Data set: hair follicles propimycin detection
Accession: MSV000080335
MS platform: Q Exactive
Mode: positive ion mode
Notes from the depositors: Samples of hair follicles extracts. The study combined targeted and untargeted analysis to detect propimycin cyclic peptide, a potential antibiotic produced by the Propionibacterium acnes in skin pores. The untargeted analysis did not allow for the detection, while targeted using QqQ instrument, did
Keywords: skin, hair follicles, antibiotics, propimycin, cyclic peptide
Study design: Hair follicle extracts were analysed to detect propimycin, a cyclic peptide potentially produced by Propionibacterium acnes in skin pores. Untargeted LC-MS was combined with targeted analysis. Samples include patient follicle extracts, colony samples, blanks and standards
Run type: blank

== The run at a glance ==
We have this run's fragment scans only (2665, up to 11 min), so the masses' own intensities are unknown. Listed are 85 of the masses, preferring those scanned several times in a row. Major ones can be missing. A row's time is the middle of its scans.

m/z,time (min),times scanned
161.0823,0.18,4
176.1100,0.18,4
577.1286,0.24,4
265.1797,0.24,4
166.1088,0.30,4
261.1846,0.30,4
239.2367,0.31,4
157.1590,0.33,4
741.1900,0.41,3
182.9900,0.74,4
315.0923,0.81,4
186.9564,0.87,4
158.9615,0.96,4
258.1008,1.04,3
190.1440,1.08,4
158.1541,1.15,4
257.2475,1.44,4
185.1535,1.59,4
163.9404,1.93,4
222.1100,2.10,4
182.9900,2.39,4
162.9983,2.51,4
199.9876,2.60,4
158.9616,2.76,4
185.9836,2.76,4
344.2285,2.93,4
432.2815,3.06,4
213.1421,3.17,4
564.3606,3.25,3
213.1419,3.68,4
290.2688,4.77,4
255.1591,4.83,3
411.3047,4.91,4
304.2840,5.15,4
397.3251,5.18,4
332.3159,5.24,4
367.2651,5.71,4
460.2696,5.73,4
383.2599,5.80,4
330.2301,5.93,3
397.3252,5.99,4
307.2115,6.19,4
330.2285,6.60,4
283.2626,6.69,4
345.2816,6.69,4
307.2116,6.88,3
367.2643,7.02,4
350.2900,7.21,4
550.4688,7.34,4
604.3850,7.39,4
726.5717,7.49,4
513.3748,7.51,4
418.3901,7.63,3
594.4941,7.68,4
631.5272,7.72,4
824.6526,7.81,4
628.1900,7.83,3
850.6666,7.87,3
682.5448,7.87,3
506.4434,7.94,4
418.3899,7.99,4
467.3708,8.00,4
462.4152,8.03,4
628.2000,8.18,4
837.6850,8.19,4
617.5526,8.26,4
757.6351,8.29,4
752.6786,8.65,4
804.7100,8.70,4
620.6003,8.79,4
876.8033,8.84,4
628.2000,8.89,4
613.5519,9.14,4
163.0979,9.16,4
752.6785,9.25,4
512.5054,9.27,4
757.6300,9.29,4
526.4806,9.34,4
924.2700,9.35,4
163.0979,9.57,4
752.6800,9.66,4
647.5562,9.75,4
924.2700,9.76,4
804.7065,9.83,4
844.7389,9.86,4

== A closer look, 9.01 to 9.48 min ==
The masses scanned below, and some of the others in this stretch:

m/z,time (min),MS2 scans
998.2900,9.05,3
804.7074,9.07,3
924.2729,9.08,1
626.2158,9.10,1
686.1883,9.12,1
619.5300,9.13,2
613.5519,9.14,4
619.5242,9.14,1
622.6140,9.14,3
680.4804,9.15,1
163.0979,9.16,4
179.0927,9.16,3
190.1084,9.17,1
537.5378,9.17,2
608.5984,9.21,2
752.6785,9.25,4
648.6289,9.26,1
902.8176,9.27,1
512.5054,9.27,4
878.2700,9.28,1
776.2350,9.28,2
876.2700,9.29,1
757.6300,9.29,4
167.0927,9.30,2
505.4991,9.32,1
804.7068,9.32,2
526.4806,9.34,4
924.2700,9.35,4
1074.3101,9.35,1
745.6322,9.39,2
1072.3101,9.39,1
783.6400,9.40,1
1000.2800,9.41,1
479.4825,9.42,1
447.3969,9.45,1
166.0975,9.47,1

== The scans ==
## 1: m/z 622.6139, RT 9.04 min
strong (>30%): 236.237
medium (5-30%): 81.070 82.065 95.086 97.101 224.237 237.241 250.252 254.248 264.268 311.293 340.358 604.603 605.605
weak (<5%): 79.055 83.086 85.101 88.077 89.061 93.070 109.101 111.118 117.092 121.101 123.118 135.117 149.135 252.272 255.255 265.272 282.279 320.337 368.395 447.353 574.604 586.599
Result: C40H80NO3+; most likely C40H79NO3 as [M+H]+. No structure assigned. Likely class: Sphingolipids.
Peak formulas, by exact mass:
- m/z 81.070 C6H9+
- m/z 82.065 C5H8N+
- m/z 83.086 C6H11+
- m/z 85.101 C6H13+
- m/z 95.086 C7H11+
- m/z 97.101 C7H13+
- m/z 109.101 C8H13+
- m/z 224.237 C15H30N+
- m/z 236.237 C16H30N+
- m/z 250.252 C17H32N+
- m/z 254.248 C16H32NO+
- m/z 264.268 C18H34N+
- m/z 311.293 C20H39O2+
- m/z 340.358 C22H46NO+
- m/z 604.603 C40H78NO2+

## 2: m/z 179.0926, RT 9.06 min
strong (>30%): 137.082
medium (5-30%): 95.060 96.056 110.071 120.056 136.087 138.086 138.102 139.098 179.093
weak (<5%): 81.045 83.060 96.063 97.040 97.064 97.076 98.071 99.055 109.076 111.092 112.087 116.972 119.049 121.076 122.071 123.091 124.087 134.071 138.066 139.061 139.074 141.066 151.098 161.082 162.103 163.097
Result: C8H11N4O+; most likely C8H10N4O as [M+H]+. No structure assigned.
Peak formulas, by exact mass:
- m/z 95.060 C5H7N2+
- m/z 96.056 C4H6N3+
- m/z 97.076 C5H9N2+
- m/z 110.071 C5H8N3+
- m/z 120.056 C6H6N3+
- m/z 136.087 C7H10N3+
- m/z 137.082 C6H9N4+
- m/z 161.082 C8H9N4+
- m/z 179.093 C8H11N4O+ (precursor)

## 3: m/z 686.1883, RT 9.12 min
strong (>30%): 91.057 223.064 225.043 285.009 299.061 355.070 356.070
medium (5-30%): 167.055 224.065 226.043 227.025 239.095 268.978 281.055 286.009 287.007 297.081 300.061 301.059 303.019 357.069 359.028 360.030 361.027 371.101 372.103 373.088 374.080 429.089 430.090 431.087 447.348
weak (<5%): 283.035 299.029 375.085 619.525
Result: Likely siloxane background ion.

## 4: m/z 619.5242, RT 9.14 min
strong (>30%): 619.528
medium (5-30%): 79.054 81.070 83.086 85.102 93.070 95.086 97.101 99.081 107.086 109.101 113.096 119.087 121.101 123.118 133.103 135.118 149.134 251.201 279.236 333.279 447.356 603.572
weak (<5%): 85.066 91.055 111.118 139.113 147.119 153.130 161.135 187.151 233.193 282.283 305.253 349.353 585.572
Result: Tentative composition C39H71O5+. A better scan would help confirm this.
Peak formulas, by exact mass:
- m/z 79.054 C6H7+
- m/z 81.070 C6H9+
- m/z 83.086 C6H11+
- m/z 85.066 C5H9O+
- m/z 85.102 C6H13+
- m/z 91.055 C7H7+
- m/z 93.070 C7H9+
- m/z 95.086 C7H11+
- m/z 97.101 C7H13+
- m/z 99.081 C6H11O+
- m/z 107.086 C8H11+
- m/z 109.101 C8H13+
- m/z 111.118 C8H15+
- m/z 113.096 C7H13O+
- m/z 119.087 C9H11+
- m/z 121.101 C9H13+
- m/z 123.118 C9H15+
- m/z 133.103 C10H13+
- m/z 135.118 C10H15+
- m/z 139.113 C9H15O+
- m/z 251.201 C16H27O2+
- m/z 333.279 C22H37O2+
- m/z 619.528 C39H71O5+ (precursor)

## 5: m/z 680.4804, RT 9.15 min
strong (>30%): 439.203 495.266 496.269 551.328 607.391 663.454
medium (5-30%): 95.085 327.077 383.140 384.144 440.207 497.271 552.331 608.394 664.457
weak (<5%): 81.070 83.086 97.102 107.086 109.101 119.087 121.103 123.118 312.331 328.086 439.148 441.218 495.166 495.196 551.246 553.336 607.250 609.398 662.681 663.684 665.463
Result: Likely Tris(2,4-di-tert-butylphenyl)phosphate, CC(C)(C)c1ccc(OP(=O)(Oc2ccc(C(C)(C)C)cc2C(C)(C)C)Oc2ccc(C(C)(C)C)cc2C(C)(C)C)c(C(C)(C)C)c1 (C42H63O4P, [M+NH4]+). Likely class: Organic phosphoric acids and derivatives.
Possible structures for C42H63O4P [M+NH4]+ (probability):
- Tris(2,4-di-tert-butylphenyl)phosphate, CC(C)(C)c1ccc(OP(=O)(Oc2ccc(C(C)(C)C)cc2C(C)(C)C)Oc2ccc(C(C)(C)C)cc2C(C)(C)C)c(C(C)(C)C)c1: 85%
- other: 15%
Peak formulas, by exact mass:
- m/z 95.085 C7H11+
- m/z 383.140 C22H24O4P+
- m/z 439.203 C26H32O4P+
- m/z 495.266 C30H40O4P+
- m/z 551.328 C34H48O4P+
- m/z 607.391 C38H56O4P+
- m/z 663.454 C42H64O4P+

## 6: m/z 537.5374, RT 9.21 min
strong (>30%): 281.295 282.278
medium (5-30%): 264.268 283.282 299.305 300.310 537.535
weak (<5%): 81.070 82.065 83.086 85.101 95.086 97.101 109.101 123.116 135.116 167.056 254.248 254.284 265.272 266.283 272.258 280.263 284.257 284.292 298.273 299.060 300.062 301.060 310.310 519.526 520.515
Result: Tentatively N-[2-(hexadecanoylamino)ethyl]hexadecanamide, CCCCCCCCCCCCCCCC(=O)NCCNC(=O)CCCCCCCCCCCCCCC or a related isomer (C34H68N2O2, [M+H]+). Likely class: Fatty Acyls.
Peak formulas, by exact mass:
- m/z 264.268 C18H34N+
- m/z 281.295 C18H37N2+
- m/z 282.278 C18H36NO+
- m/z 299.305 C18H39N2O+
- m/z 537.535 C34H69N2O2+ (precursor)

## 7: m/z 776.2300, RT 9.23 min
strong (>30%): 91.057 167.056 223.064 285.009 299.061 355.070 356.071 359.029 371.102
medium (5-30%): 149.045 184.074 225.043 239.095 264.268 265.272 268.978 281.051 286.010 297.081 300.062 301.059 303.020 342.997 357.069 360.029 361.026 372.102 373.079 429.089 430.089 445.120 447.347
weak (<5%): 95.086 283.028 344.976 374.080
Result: Likely siloxane background ion.

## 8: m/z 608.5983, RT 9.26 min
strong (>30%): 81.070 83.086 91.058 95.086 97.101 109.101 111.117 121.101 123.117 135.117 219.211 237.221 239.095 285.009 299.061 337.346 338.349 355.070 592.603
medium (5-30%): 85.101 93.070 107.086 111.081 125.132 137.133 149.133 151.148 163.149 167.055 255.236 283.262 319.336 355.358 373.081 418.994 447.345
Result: By mass alone: 163.149 C12H19+, 125.132 C9H17+, 111.117 C8H15+, 97.101 C7H13+, 85.101 C6H13+, 83.086 C6H11+.

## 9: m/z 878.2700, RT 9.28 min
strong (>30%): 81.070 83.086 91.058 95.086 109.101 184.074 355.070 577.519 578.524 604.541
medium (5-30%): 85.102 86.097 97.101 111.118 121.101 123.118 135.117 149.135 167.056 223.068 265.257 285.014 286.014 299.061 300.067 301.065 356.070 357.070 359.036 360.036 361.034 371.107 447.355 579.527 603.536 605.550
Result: By mass alone: 123.118 C9H15+, 121.101 C9H13+, 111.118 C8H15+, 97.101 C7H13+, 86.097 C5H12N+, 85.102 C6H13+, 83.086 C6H11+.

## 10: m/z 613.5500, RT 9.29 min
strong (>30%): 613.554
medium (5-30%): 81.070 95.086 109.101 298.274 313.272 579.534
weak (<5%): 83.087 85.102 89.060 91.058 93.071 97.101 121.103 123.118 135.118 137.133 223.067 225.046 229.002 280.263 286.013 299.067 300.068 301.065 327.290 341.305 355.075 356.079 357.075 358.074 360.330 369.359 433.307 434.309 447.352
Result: Ranked ion formulas (unconfirmed): C36H73N2O5+ 0.08. By mass alone: 137.133 C10H17+, 135.118 C10H15+, 123.118 C9H15+, 121.103 C9H13+, 97.101 C7H13+, 93.071 C7H9+, 89.060 C4H9O2+, 85.102 C6H13+, 83.087 C6H11+.

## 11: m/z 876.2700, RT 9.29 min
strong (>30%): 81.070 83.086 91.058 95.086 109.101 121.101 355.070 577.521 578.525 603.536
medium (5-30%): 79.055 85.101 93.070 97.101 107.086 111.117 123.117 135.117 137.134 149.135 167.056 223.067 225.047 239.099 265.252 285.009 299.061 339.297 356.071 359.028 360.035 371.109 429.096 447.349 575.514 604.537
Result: By mass alone: 137.134 C10H17+, 123.117 C9H15+, 111.117 C8H15+, 97.101 C7H13+, 85.101 C6H13+, 83.086 C6H11+, 79.055 C6H7+.

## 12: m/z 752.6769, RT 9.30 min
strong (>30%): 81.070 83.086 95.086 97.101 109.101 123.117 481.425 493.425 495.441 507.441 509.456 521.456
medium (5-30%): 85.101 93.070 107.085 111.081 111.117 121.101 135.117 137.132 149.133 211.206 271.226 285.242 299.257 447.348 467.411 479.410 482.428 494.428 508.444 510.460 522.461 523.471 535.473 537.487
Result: Lipid: TG 43:1 (C46H86O6, [M+NH4]+).
Peak formulas, by exact mass:
- m/z 81.070 C6H9+
- m/z 83.086 C6H11+
- m/z 85.101 C6H13+
- m/z 93.070 C7H9+
- m/z 95.086 C7H11+
- m/z 97.101 C7H13+
- m/z 107.085 C8H11+
- m/z 109.101 C8H13+
- m/z 111.081 C7H11O+
- m/z 111.117 C8H15+
- m/z 121.101 C9H13+
- m/z 123.117 C9H15+
- m/z 135.117 C10H15+
- m/z 137.132 C10H17+
- m/z 149.133 C11H17+
- m/z 211.206 C14H27O+
- m/z 271.226 C16H31O3+
- m/z 285.242 C17H33O3+
- m/z 299.257 C18H35O3+
- m/z 467.411 C29H55O4+
- m/z 479.410 C30H55O4+
- m/z 481.425 C30H57O4+
- m/z 493.425 C31H57O4+
- m/z 495.441 C31H59O4+
- m/z 507.441 C32H59O4+
- m/z 509.456 C32H61O4+
- m/z 521.456 C33H61O4+
- m/z 523.471 C33H63O4+
- m/z 535.473 C34H63O4+
- m/z 537.487 C34H65O4+

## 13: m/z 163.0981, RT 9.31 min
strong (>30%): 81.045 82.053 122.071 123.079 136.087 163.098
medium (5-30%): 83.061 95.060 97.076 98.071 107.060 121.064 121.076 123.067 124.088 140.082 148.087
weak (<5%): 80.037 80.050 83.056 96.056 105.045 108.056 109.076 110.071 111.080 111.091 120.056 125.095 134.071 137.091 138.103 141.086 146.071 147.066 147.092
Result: The ion is C8H11N4+.
Peak formulas, by exact mass:
- m/z 81.045 C4H5N2+
- m/z 83.061 C4H7N2+
- m/z 95.060 C5H7N2+
- m/z 97.076 C5H9N2+
- m/z 98.071 C4H8N3+
- m/z 107.060 C6H7N2+
- m/z 110.071 C5H8N3+
- m/z 120.056 C6H6N3+
- m/z 121.076 C7H9N2+
- m/z 122.071 C6H8N3+
- m/z 123.067 C5H7N4+
- m/z 124.088 C6H10N3+
- m/z 136.087 C7H10N3+
- m/z 146.071 C8H8N3+
- m/z 163.098 C8H11N4+ (precursor)

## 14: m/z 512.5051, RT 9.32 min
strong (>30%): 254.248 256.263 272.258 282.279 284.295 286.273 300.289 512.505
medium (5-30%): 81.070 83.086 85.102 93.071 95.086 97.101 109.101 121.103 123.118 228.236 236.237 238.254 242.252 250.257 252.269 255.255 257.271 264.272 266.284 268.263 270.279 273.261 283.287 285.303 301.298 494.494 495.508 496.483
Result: Tentative composition C32H66NO3+.
Peak formulas, by exact mass:
- m/z 81.070 C6H9+
- m/z 83.086 C6H11+
- m/z 85.102 C6H13+
- m/z 93.071 C7H9+
- m/z 95.086 C7H11+
- m/z 97.101 C7H13+
- m/z 109.101 C8H13+
- m/z 121.103 C9H13+
- m/z 123.118 C9H15+
- m/z 236.237 C16H30N+
- m/z 238.254 C16H32N+
- m/z 252.269 C17H34N+
- m/z 254.248 C16H32NO+
- m/z 256.263 C16H34NO+
- m/z 266.284 C18H36N+
- m/z 268.263 C17H34NO+
- m/z 270.279 C17H36NO+
- m/z 272.258 C16H34NO2+
- m/z 282.279 C18H36NO+
- m/z 284.295 C18H38NO+
- m/z 286.273 C17H36NO2+
- m/z 300.289 C18H38NO2+
- m/z 494.494 C32H64NO2+
- m/z 512.505 C32H66NO3+ (precursor)

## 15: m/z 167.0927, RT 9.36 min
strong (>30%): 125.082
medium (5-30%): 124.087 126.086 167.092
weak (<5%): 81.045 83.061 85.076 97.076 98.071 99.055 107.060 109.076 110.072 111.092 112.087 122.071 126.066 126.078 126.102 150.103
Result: C7H11N4O+; most likely C7H10N4O as [M+H]+. No structure assigned. Likely class: Organonitrogen compounds.
Possible structures for C7H10N4O [M+H]+ (probability):
- CC(=O)Nc1nc(C)nc(C)n1 (in silico): 6%
- CC(=O)Nc1nnc(C)c(C)n1 (in silico): 5%
- N-[6-(methylamino)pyrimidin-4-yl]acetamide, CNc1cc(NC(C)=O)ncn1: 4%
- other: 85%
Peak formulas, by exact mass:
- m/z 124.087 C6H10N3+
- m/z 125.082 C5H9N4+
- m/z 167.092 C7H11N4O+ (precursor)

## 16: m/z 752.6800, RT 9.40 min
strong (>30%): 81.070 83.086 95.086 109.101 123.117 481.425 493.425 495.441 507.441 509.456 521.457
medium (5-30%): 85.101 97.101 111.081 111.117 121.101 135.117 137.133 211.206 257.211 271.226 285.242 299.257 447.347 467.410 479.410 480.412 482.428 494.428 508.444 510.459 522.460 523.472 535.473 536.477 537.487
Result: Level 3: TG 43:1 | C46H86O6 | [M+NH4]+.
Peak formulas, by exact mass:
- m/z 81.070 C6H9+
- m/z 83.086 C6H11+
- m/z 85.101 C6H13+
- m/z 95.086 C7H11+
- m/z 97.101 C7H13+
- m/z 109.101 C8H13+
- m/z 111.081 C7H11O+
- m/z 111.117 C8H15+
- m/z 121.101 C9H13+
- m/z 123.117 C9H15+
- m/z 135.117 C10H15+
- m/z 137.133 C10H17+
- m/z 211.206 C14H27O+
- m/z 257.211 C15H29O3+
- m/z 271.226 C16H31O3+
- m/z 285.242 C17H33O3+
- m/z 299.257 C18H35O3+
- m/z 467.410 C29H55O4+
- m/z 479.410 C30H55O4+
- m/z 481.425 C30H57O4+
- m/z 493.425 C31H57O4+
- m/z 495.441 C31H59O4+
- m/z 507.441 C32H59O4+
- m/z 509.456 C32H61O4+
- m/z 521.457 C33H61O4+
- m/z 523.472 C33H63O4+
- m/z 535.473 C34H63O4+
- m/z 537.487 C34H65O4+

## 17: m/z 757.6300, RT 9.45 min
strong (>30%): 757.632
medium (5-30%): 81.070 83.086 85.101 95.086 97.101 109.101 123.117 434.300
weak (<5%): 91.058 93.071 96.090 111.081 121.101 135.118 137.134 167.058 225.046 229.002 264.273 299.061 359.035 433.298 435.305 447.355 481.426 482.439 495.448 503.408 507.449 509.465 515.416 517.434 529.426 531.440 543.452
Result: Elutes with scan 12, and together they fit one molecule, C46H86O6, as [M+NH4]+ there and [M+Na]+ here. The ion is then C46H86NaO6+.
Peak formulas, by exact mass:
- m/z 81.070 C6H9+
- m/z 83.086 C6H11+
- m/z 85.101 C6H13+
- m/z 93.071 C7H9+
- m/z 95.086 C7H11+
- m/z 97.101 C7H13+
- m/z 109.101 C8H13+
- m/z 111.081 C7H11O+
- m/z 121.101 C9H13+
- m/z 123.117 C9H15+
- m/z 135.118 C10H15+
- m/z 137.134 C10H17+
- m/z 495.448 C33H60NaO+
- m/z 507.449 C34H60NaO+
- m/z 509.465 C34H62NaO+
- m/z 529.426 C32H58NaO4+
- m/z 757.632 C46H86NaO6+ (precursor)

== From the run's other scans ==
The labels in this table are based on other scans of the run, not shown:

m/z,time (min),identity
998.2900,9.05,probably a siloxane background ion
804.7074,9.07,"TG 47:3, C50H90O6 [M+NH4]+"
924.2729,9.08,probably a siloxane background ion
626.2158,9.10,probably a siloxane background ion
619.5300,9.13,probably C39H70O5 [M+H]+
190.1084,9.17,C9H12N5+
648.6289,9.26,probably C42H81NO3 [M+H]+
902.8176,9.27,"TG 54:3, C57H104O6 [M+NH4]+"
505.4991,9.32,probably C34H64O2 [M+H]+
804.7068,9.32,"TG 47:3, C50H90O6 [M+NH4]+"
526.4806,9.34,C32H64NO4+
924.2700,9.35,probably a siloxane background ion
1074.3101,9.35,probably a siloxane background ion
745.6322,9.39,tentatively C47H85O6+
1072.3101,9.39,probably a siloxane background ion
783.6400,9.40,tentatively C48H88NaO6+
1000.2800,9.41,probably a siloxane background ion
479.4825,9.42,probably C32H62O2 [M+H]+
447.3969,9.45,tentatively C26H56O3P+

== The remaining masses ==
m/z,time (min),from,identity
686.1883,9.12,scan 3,probably a siloxane background ion
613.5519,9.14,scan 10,not assigned
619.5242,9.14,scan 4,tentatively C39H71O5+
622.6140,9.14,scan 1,probably C40H79NO3 [M+H]+
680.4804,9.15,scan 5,"likely Tris(2,4-di-tert-butylphenyl)phosphate, C42H63O4P [M+NH4]+, usually a lab contaminant"
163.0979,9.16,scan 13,C8H11N4+
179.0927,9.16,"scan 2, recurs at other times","probably C8H10N4O [M+H]+ (perhaps background, or a peak's tail)"
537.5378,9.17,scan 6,"tentatively N-[2-(hexadecanoylamino)ethyl]hexadecanamide or an isomer, C34H68N2O2 [M+H]+, usually a lab contaminant"
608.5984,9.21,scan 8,not assigned
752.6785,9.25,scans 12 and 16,"TG 43:1, C46H86O6 [M+NH4]+"
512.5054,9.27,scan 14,tentatively C32H66NO3+
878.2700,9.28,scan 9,not assigned
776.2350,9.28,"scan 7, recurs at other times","probably a siloxane background ion (perhaps background, or a peak's tail)"
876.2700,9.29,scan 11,not assigned
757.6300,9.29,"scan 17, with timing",probably [M+Na]+ of the molecule that gives 752.6785 (TG 43:1)
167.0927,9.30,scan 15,probably C7H10N4O [M+H]+
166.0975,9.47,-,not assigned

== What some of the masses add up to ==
- At 9.25 min, 2 masses probably come from one molecule, TG 43:1 (C46H86O6): 752.6785 [M+NH4]+ and 757.6300 [M+Na]+.